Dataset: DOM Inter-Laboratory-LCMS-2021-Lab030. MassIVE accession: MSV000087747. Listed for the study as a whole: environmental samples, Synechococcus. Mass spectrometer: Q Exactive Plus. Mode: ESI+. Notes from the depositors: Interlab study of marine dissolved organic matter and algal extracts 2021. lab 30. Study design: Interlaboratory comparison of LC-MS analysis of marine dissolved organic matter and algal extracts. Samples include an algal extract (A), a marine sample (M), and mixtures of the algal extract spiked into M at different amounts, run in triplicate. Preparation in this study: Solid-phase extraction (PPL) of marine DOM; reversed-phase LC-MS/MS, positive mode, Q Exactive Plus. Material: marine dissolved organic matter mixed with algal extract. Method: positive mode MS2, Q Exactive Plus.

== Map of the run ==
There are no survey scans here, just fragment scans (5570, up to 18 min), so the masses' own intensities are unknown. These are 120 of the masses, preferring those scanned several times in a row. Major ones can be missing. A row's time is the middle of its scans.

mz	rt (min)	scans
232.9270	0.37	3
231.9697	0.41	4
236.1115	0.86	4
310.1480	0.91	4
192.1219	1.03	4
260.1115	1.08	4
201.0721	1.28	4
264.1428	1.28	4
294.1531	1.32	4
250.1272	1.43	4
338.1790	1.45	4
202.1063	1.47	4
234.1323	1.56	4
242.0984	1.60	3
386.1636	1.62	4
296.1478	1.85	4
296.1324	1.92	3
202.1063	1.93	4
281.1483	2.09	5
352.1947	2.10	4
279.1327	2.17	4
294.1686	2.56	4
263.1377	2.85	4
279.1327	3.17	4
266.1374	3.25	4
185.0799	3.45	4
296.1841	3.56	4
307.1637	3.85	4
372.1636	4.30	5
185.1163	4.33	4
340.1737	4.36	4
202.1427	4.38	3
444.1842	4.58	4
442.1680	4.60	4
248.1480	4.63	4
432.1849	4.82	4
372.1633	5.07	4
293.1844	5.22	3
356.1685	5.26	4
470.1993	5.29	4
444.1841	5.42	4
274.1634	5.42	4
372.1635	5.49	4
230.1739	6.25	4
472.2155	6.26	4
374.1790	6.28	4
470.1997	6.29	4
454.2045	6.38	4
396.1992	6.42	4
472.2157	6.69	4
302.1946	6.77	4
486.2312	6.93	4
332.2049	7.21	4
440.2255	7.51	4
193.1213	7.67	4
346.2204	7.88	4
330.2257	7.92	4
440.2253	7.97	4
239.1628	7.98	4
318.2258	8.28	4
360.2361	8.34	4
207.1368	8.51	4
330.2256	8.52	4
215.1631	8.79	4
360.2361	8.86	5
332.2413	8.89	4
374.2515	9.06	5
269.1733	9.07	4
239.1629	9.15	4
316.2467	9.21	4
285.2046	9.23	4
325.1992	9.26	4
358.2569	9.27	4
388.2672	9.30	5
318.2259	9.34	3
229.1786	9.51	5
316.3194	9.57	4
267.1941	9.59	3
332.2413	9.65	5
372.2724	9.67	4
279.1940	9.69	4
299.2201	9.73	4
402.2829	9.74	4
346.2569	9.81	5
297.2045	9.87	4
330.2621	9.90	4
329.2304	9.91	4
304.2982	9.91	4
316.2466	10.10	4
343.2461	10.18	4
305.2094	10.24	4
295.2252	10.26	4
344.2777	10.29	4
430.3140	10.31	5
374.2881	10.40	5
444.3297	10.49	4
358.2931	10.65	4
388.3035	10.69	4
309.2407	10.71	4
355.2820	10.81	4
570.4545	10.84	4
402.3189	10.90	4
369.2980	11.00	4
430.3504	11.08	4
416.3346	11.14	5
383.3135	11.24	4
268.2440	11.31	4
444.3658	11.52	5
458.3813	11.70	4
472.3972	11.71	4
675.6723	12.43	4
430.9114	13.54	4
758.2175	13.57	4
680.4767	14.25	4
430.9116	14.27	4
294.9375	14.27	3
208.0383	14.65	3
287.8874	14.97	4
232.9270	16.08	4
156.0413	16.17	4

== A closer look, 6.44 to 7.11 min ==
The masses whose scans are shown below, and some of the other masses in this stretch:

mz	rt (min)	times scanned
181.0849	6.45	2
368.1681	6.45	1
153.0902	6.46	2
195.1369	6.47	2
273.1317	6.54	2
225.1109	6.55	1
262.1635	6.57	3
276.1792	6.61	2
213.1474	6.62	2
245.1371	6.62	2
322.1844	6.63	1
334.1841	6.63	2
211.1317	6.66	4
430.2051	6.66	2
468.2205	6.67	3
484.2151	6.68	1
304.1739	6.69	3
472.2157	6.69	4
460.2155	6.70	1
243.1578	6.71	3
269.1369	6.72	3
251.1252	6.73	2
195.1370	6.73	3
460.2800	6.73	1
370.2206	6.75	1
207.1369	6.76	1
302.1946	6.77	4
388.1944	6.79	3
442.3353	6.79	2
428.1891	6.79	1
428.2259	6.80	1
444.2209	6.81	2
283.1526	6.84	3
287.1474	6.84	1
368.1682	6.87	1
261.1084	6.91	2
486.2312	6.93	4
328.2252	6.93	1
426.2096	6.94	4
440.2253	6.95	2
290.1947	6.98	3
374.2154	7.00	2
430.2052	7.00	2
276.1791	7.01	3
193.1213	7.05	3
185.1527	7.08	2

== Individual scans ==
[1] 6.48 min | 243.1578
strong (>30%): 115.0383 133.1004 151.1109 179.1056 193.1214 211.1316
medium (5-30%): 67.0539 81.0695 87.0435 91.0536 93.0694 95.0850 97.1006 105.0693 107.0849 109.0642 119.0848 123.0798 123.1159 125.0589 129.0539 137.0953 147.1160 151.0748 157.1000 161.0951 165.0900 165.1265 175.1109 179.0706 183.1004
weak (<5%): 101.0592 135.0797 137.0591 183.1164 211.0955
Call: Ion formula C13H23O4+; adduct and structure open. (p = 1.00).
Peak formulas, by exact mass: 67.0539 = C5H7+; 81.0695 = C6H9+; 87.0435 = C4H7O2+; 91.0536 = C7H7+; 93.0694 = C7H9+; 95.0850 = C7H11+; 97.1006 = C7H13+; 101.0592 = C5H9O2+; 105.0693 = C8H9+; 107.0849 = C8H11+; 109.0642 = C7H9O+; 115.0383 = C5H7O3+; 119.0848 = C9H11+; 123.0798 = C8H11O+; 123.1159 = C9H15+; 125.0589 = C7H9O2+; 129.0539 = C6H9O3+; 133.1004 = C10H13+; 137.0953 = C9H13O+; 147.1160 = C11H15+; 151.1109 = C10H15O+; 157.1000 = C12H13+; 161.0951 = C11H13O+; 165.0900 = C10H13O2+; 165.1265 = C11H17O+; 175.1109 = C12H15O+; 179.1056 = C11H15O2+; 183.1004 = C10H15O3+; 193.1214 = C12H17O2+; 211.1316 = C12H19O3+

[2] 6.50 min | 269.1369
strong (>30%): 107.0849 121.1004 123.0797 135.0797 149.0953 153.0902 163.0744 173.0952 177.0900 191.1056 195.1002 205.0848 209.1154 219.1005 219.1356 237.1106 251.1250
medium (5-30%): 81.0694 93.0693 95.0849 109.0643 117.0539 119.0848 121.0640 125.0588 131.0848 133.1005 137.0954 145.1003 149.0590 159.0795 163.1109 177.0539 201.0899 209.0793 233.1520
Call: Ion C14H21O5+, likely [M+H]+ of C14H20O5; structure open. (p = 0.90).
Peak formulas, by exact mass: 81.0694 = C6H9+; 93.0693 = C7H9+; 95.0849 = C7H11+; 107.0849 = C8H11+; 109.0643 = C7H9O+; 117.0539 = C5H9O3+; 119.0848 = C9H11+; 121.0640 = C8H9O+; 121.1004 = C9H13+; 123.0797 = C8H11O+; 125.0588 = C7H9O2+; 131.0848 = C10H11+; 133.1005 = C10H13+; 135.0797 = C9H11O+; 137.0954 = C9H13O+; 145.1003 = C11H13+; 149.0590 = C9H9O2+; 149.0953 = C10H13O+; 153.0902 = C9H13O2+; 159.0795 = C11H11O+; 163.0744 = C10H11O2+; 163.1109 = C11H15O+; 173.0952 = C12H13O+; 177.0900 = C11H13O2+; 191.1056 = C12H15O2+; 195.1002 = C11H15O3+; 201.0899 = C13H13O2+; 205.0848 = C12H13O3+; 209.0793 = C11H13O4+; 209.1154 = C12H17O3+; 219.1005 = C13H15O3+; 237.1106 = C13H17O4+

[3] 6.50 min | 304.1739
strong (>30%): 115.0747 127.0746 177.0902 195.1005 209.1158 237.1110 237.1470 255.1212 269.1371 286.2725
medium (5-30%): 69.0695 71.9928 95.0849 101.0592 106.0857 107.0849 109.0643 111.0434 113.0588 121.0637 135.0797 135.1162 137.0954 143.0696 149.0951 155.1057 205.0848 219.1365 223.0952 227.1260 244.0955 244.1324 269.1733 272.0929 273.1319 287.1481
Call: Ion formula C14H26NO6+; adduct and structure open. (p = 1.00).
Peak formulas, by exact mass: 69.0695 = C5H9+; 95.0849 = C7H11+; 101.0592 = C5H9O2+; 107.0849 = C8H11+; 109.0643 = C7H9O+; 111.0434 = C6H7O2+; 113.0588 = C6H9O2+; 115.0747 = C6H11O2+; 121.0637 = C8H9O+; 127.0746 = C7H11O2+; 135.0797 = C9H11O+; 135.1162 = C10H15+; 137.0954 = C9H13O+; 143.0696 = C7H11O3+; 149.0951 = C10H13O+; 155.1057 = C9H15O2+; 177.0902 = C11H13O2+; 195.1005 = C11H15O3+; 205.0848 = C12H13O3+; 209.1158 = C12H17O3+; 223.0952 = C12H15O4+; 227.1260 = C12H19O4+; 237.1110 = C13H17O4+; 255.1212 = C13H19O5+; 269.1371 = C14H21O5+; 273.1319 = C13H21O6+; 287.1481 = C14H23O6+

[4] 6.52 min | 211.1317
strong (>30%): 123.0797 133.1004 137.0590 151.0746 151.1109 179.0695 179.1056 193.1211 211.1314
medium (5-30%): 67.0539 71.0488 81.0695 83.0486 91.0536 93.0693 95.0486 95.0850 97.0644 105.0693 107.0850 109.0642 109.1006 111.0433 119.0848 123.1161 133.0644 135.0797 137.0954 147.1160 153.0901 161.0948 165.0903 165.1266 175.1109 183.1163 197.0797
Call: Ion formula C12H19O3+; adduct and structure open. (p = 1.00).
Peak formulas, by exact mass: 67.0539 = C5H7+; 71.0488 = C4H7O+; 81.0695 = C6H9+; 83.0486 = C5H7O+; 91.0536 = C7H7+; 93.0693 = C7H9+; 95.0486 = C6H7O+; 95.0850 = C7H11+; 97.0644 = C6H9O+; 105.0693 = C8H9+; 107.0850 = C8H11+; 109.0642 = C7H9O+; 109.1006 = C8H13+; 111.0433 = C6H7O2+; 119.0848 = C9H11+; 123.0797 = C8H11O+; 123.1161 = C9H15+; 133.0644 = C9H9O+; 133.1004 = C10H13+; 135.0797 = C9H11O+; 137.0590 = C8H9O2+; 137.0954 = C9H13O+; 147.1160 = C11H15+; 151.0746 = C9H11O2+; 151.1109 = C10H15O+; 153.0901 = C9H13O2+; 161.0948 = C11H13O+; 165.0903 = C10H13O2+; 165.1266 = C11H17O+; 175.1109 = C12H15O+; 179.1056 = C11H15O2+; 193.1211 = C12H17O2+; 211.1314 = C12H19O3+ precursor

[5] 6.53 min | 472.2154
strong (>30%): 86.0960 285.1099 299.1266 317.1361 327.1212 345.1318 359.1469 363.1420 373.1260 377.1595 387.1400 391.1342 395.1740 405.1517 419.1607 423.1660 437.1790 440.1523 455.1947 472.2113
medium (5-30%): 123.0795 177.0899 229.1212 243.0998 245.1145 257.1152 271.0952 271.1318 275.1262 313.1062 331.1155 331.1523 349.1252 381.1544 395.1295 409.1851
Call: Ion formula C22H34NO10+; adduct and structure open.

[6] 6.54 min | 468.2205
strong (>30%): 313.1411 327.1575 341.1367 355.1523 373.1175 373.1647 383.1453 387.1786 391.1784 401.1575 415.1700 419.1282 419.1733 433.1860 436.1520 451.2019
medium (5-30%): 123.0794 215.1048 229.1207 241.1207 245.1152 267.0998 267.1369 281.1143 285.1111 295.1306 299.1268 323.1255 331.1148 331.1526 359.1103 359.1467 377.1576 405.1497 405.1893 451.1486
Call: Ion C23H34NO9+, likely [M+NH4]+ of C23H30O9; structure open.

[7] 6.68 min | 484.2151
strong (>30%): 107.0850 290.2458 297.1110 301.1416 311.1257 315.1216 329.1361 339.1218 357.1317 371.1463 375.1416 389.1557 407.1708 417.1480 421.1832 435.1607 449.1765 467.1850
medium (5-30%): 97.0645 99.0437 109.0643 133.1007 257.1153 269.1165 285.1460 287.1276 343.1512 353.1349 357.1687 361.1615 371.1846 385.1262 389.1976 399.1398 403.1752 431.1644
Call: Ion formula C23H34NO10+; adduct and structure open.

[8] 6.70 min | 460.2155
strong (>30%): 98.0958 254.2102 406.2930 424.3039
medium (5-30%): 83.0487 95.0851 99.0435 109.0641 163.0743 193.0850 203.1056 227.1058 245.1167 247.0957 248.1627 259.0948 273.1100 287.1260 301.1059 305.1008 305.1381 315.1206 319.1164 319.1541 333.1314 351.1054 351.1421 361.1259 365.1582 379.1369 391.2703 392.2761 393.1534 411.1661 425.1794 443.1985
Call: Ion formula C21H34NO10+; adduct and structure open. Another ion of the same compound would help confirm this.

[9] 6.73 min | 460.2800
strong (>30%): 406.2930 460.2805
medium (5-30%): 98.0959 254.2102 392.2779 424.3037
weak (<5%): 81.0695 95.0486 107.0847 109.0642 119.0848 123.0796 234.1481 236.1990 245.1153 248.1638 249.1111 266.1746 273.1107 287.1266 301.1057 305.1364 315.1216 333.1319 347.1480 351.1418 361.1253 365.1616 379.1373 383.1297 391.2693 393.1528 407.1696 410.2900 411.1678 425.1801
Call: Neutral losses: HCl to 424.3037. By mass alone: 98.0959 C6H12N+.

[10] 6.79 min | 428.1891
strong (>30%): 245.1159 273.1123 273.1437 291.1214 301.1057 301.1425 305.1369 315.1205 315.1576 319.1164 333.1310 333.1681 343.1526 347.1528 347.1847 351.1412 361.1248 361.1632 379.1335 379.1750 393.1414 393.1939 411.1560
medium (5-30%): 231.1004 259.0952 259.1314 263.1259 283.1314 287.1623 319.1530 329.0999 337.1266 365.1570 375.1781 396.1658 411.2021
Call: Ion C20H30NO9+, likely [M+NH4]+ of C20H26O9; structure open. (p = 0.93).
Peak formulas, by exact mass: 231.1004 = C14H15O3+; 245.1159 = C15H17O3+; 259.1314 = C16H19O3+; 263.1259 = C15H19O4+; 283.1314 = C18H19O3+; 287.1623 = C18H23O3+; 291.1214 = C16H19O5+; 301.1057 = C17H17O5+; 301.1425 = C18H21O4+; 305.1369 = C17H21O5+; 315.1205 = C18H19O5+; 315.1576 = C19H23O4+; 319.1164 = C17H19O6+; 319.1530 = C18H23O5+; 329.0999 = C18H17O6+; 333.1310 = C18H21O6+; 333.1681 = C19H25O5+; 337.1266 = C17H21O7+; 351.1412 = C18H23O7+; 365.1570 = C19H25O7+

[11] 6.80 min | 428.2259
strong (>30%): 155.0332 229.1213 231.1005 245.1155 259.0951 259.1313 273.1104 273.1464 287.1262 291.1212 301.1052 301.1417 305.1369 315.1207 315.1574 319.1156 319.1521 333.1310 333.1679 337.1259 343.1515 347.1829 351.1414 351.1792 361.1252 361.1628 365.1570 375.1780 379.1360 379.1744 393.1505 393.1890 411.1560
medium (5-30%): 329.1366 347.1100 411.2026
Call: Ion C21H34NO8+, likely [M+NH4]+ of C21H30O8; structure open. (p = 0.99).
Peak formulas, by exact mass: 155.0332 = C7H7O4+; 229.1213 = C15H17O2+; 231.1005 = C14H15O3+; 301.1417 = C18H21O4+; 315.1207 = C18H19O5+; 315.1574 = C19H23O4+; 319.1521 = C18H23O5+; 329.1366 = C19H21O5+; 333.1310 = C18H21O6+; 333.1679 = C19H25O5+; 343.1515 = C20H23O5+; 347.1829 = C20H27O5+; 351.1414 = C18H23O7+; 351.1792 = C19H27O6+; 361.1628 = C20H25O6+; 365.1570 = C19H25O7+; 375.1780 = C21H27O6+; 393.1890 = C21H29O7+

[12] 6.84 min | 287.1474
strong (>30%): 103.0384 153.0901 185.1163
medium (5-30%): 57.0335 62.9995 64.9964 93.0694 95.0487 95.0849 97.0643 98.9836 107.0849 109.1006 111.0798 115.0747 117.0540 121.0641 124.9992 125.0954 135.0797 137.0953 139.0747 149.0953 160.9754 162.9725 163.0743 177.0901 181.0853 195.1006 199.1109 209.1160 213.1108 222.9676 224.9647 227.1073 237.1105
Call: Ion C14H23O6+, likely [M+H]+ of C14H22O6; structure open. (p = 0.86).
Peak formulas, by exact mass: 57.0335 = C3H5O+; 93.0694 = C7H9+; 95.0487 = C6H7O+; 95.0849 = C7H11+; 97.0643 = C6H9O+; 103.0384 = C4H7O3+; 107.0849 = C8H11+; 109.1006 = C8H13+; 111.0798 = C7H11O+; 115.0747 = C6H11O2+; 117.0540 = C5H9O3+; 121.0641 = C8H9O+; 125.0954 = C8H13O+; 135.0797 = C9H11O+; 137.0953 = C9H13O+; 139.0747 = C8H11O2+; 149.0953 = C10H13O+; 153.0901 = C9H13O2+; 177.0901 = C11H13O2+; 181.0853 = C10H13O3+; 185.1163 = C10H17O3+; 195.1006 = C11H15O3+; 209.1160 = C12H17O3+; 213.1108 = C11H17O4+; 237.1105 = C13H17O4+

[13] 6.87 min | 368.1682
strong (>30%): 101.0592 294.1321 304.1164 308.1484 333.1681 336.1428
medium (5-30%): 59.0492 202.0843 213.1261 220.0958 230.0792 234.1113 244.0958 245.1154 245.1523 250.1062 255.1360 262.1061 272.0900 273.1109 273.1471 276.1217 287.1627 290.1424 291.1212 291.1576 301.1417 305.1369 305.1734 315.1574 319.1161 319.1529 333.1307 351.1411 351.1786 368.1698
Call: Ion C18H26NO7+, likely [M+H]+ of C18H25NO7; structure open. (p = 0.85).
Peak formulas, by exact mass: 59.0492 = C3H7O+; 101.0592 = C5H9O2+; 202.0843 = C12H12NO2+; 213.1261 = C15H17O+; 220.0958 = C12H14NO3+; 234.1113 = C13H16NO3+; 245.1154 = C15H17O3+; 245.1523 = C16H21O2+; 250.1062 = C13H16NO4+; 255.1360 = C17H19O2+; 262.1061 = C14H16NO4+; 272.0900 = C15H14NO4+; 273.1109 = C16H17O4+; 273.1471 = C17H21O3+; 276.1217 = C15H18NO4+; 291.1212 = C16H19O5+; 291.1576 = C17H23O4+; 294.1321 = C15H20NO5+; 304.1164 = C16H18NO5+; 305.1369 = C17H21O5+; 308.1484 = C16H22NO5+; 319.1161 = C17H19O6+; 333.1307 = C18H21O6+; 336.1428 = C17H22NO6+; 351.1411 = C18H23O7+; 368.1698 = C18H26NO7+ precursor

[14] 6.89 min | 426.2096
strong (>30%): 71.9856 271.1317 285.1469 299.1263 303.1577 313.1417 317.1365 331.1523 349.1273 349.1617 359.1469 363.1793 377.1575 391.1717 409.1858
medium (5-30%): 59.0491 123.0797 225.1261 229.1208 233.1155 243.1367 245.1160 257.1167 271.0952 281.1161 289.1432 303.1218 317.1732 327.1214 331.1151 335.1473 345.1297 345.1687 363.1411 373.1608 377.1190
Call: Ion C21H32NO8+, likely [M+NH4]+ of C21H28O8; structure open. (p = 0.94).
Peak formulas, by exact mass: 59.0491 = C3H7O+; 123.0797 = C8H11O+; 225.1261 = C16H17O+; 229.1208 = C15H17O2+; 233.1155 = C14H17O3+; 243.1367 = C16H19O2+; 245.1160 = C15H17O3+; 281.1161 = C18H17O3+; 285.1469 = C18H21O3+; 299.1263 = C18H19O4+; 303.1577 = C18H23O4+; 313.1417 = C19H21O4+; 317.1365 = C18H21O5+; 317.1732 = C19H25O4+; 327.1214 = C19H19O5+; 331.1151 = C18H19O6+; 331.1523 = C19H23O5+; 335.1473 = C18H23O6+; 345.1687 = C20H25O5+; 349.1273 = C18H21O7+; 349.1617 = C19H25O6+; 359.1469 = C20H23O6+; 363.1411 = C19H23O7+; 363.1793 = C20H27O6+; 377.1575 = C20H25O7+

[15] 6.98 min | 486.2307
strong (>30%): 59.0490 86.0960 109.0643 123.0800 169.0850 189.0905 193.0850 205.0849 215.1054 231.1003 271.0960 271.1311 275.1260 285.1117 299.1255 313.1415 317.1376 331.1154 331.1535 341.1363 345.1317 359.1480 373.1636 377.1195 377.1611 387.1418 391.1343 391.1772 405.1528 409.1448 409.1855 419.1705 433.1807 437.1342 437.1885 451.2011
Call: Ion formula C23H36NO10+; adduct and structure open.

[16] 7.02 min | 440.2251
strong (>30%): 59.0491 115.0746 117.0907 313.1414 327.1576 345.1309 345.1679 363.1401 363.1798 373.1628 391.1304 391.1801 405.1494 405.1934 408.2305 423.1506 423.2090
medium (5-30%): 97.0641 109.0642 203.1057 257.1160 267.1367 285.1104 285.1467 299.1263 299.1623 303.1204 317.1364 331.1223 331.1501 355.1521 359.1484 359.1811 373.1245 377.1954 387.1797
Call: Ion C22H34NO8+, likely [M+NH4]+ of C22H30O8; structure open.

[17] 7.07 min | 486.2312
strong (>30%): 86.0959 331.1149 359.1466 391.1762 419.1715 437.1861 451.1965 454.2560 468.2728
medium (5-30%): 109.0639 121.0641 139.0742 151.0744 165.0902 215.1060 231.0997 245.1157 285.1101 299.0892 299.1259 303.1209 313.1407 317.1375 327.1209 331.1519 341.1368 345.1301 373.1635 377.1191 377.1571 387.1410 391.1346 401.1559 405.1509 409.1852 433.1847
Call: Ion formula C23H36NO10+; adduct and structure open.

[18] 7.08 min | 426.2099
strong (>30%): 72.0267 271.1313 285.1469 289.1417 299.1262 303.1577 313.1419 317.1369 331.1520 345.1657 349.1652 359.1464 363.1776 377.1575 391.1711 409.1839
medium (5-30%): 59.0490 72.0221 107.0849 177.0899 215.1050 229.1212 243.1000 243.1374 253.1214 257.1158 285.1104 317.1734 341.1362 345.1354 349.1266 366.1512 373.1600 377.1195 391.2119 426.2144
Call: Ion C21H32NO8+, likely [M+NH4]+ of C21H28O8; structure open. (p = 0.95).
Peak formulas, by exact mass: 59.0490 = C3H7O+; 107.0849 = C8H11+; 177.0899 = C11H13O2+; 215.1050 = C14H15O2+; 229.1212 = C15H17O2+; 243.1374 = C16H19O2+; 285.1469 = C18H21O3+; 289.1417 = C17H21O4+; 299.1262 = C18H19O4+; 303.1577 = C18H23O4+; 313.1419 = C19H21O4+; 317.1369 = C18H21O5+; 317.1734 = C19H25O4+; 331.1520 = C19H23O5+; 341.1362 = C20H21O5+; 349.1266 = C18H21O7+; 359.1464 = C20H23O6+; 363.1776 = C20H27O6+; 377.1575 = C20H25O7+; 409.1839 = C21H29O8+; 426.2144 = C21H32NO8+ precursor

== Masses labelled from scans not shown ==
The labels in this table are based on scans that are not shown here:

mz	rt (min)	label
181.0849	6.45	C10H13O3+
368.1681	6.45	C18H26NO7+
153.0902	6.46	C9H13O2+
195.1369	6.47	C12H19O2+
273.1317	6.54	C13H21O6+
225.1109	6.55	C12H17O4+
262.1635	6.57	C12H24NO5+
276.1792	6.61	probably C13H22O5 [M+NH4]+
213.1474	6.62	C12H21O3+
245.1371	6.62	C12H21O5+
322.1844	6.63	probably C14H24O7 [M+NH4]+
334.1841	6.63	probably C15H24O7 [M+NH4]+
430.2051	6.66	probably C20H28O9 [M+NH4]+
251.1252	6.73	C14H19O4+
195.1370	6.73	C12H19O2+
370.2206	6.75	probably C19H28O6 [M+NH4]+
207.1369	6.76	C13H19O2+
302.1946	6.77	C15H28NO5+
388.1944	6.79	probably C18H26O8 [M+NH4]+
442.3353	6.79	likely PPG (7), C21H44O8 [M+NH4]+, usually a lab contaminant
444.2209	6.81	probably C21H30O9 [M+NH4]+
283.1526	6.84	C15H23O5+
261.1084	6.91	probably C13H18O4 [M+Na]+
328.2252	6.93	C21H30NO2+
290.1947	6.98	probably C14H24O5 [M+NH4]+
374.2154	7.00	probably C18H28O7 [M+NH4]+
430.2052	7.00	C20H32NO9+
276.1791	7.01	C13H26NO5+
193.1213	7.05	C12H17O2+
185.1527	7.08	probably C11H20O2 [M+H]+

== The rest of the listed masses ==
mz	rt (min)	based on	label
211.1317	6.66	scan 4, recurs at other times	C12H19O3+ (perhaps background, or a peak's tail)
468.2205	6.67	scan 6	probably C23H30O9 [M+NH4]+
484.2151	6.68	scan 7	probably C23H34NO10+
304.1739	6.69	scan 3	C14H26NO6+
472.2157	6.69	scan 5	probably C22H34NO10+
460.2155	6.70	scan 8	probably C21H34NO10+
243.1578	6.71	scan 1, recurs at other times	C13H23O4+ (perhaps background, or a peak's tail)
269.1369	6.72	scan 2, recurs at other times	probably C14H20O5 [M+H]+ (perhaps background, or a peak's tail)
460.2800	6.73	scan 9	not assigned
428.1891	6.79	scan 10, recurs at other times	probably C20H26O9 [M+NH4]+ (perhaps background, or a peak's tail)
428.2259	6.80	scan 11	probably C21H30O8 [M+NH4]+
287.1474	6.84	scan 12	probably C14H22O6 [M+H]+
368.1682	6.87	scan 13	probably C18H25NO7 [M+H]+
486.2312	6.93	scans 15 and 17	probably C23H36NO10+
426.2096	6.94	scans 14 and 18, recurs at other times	probably C21H28O8 [M+NH4]+ (perhaps background, or a peak's tail)
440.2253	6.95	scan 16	probably C22H30O8 [M+NH4]+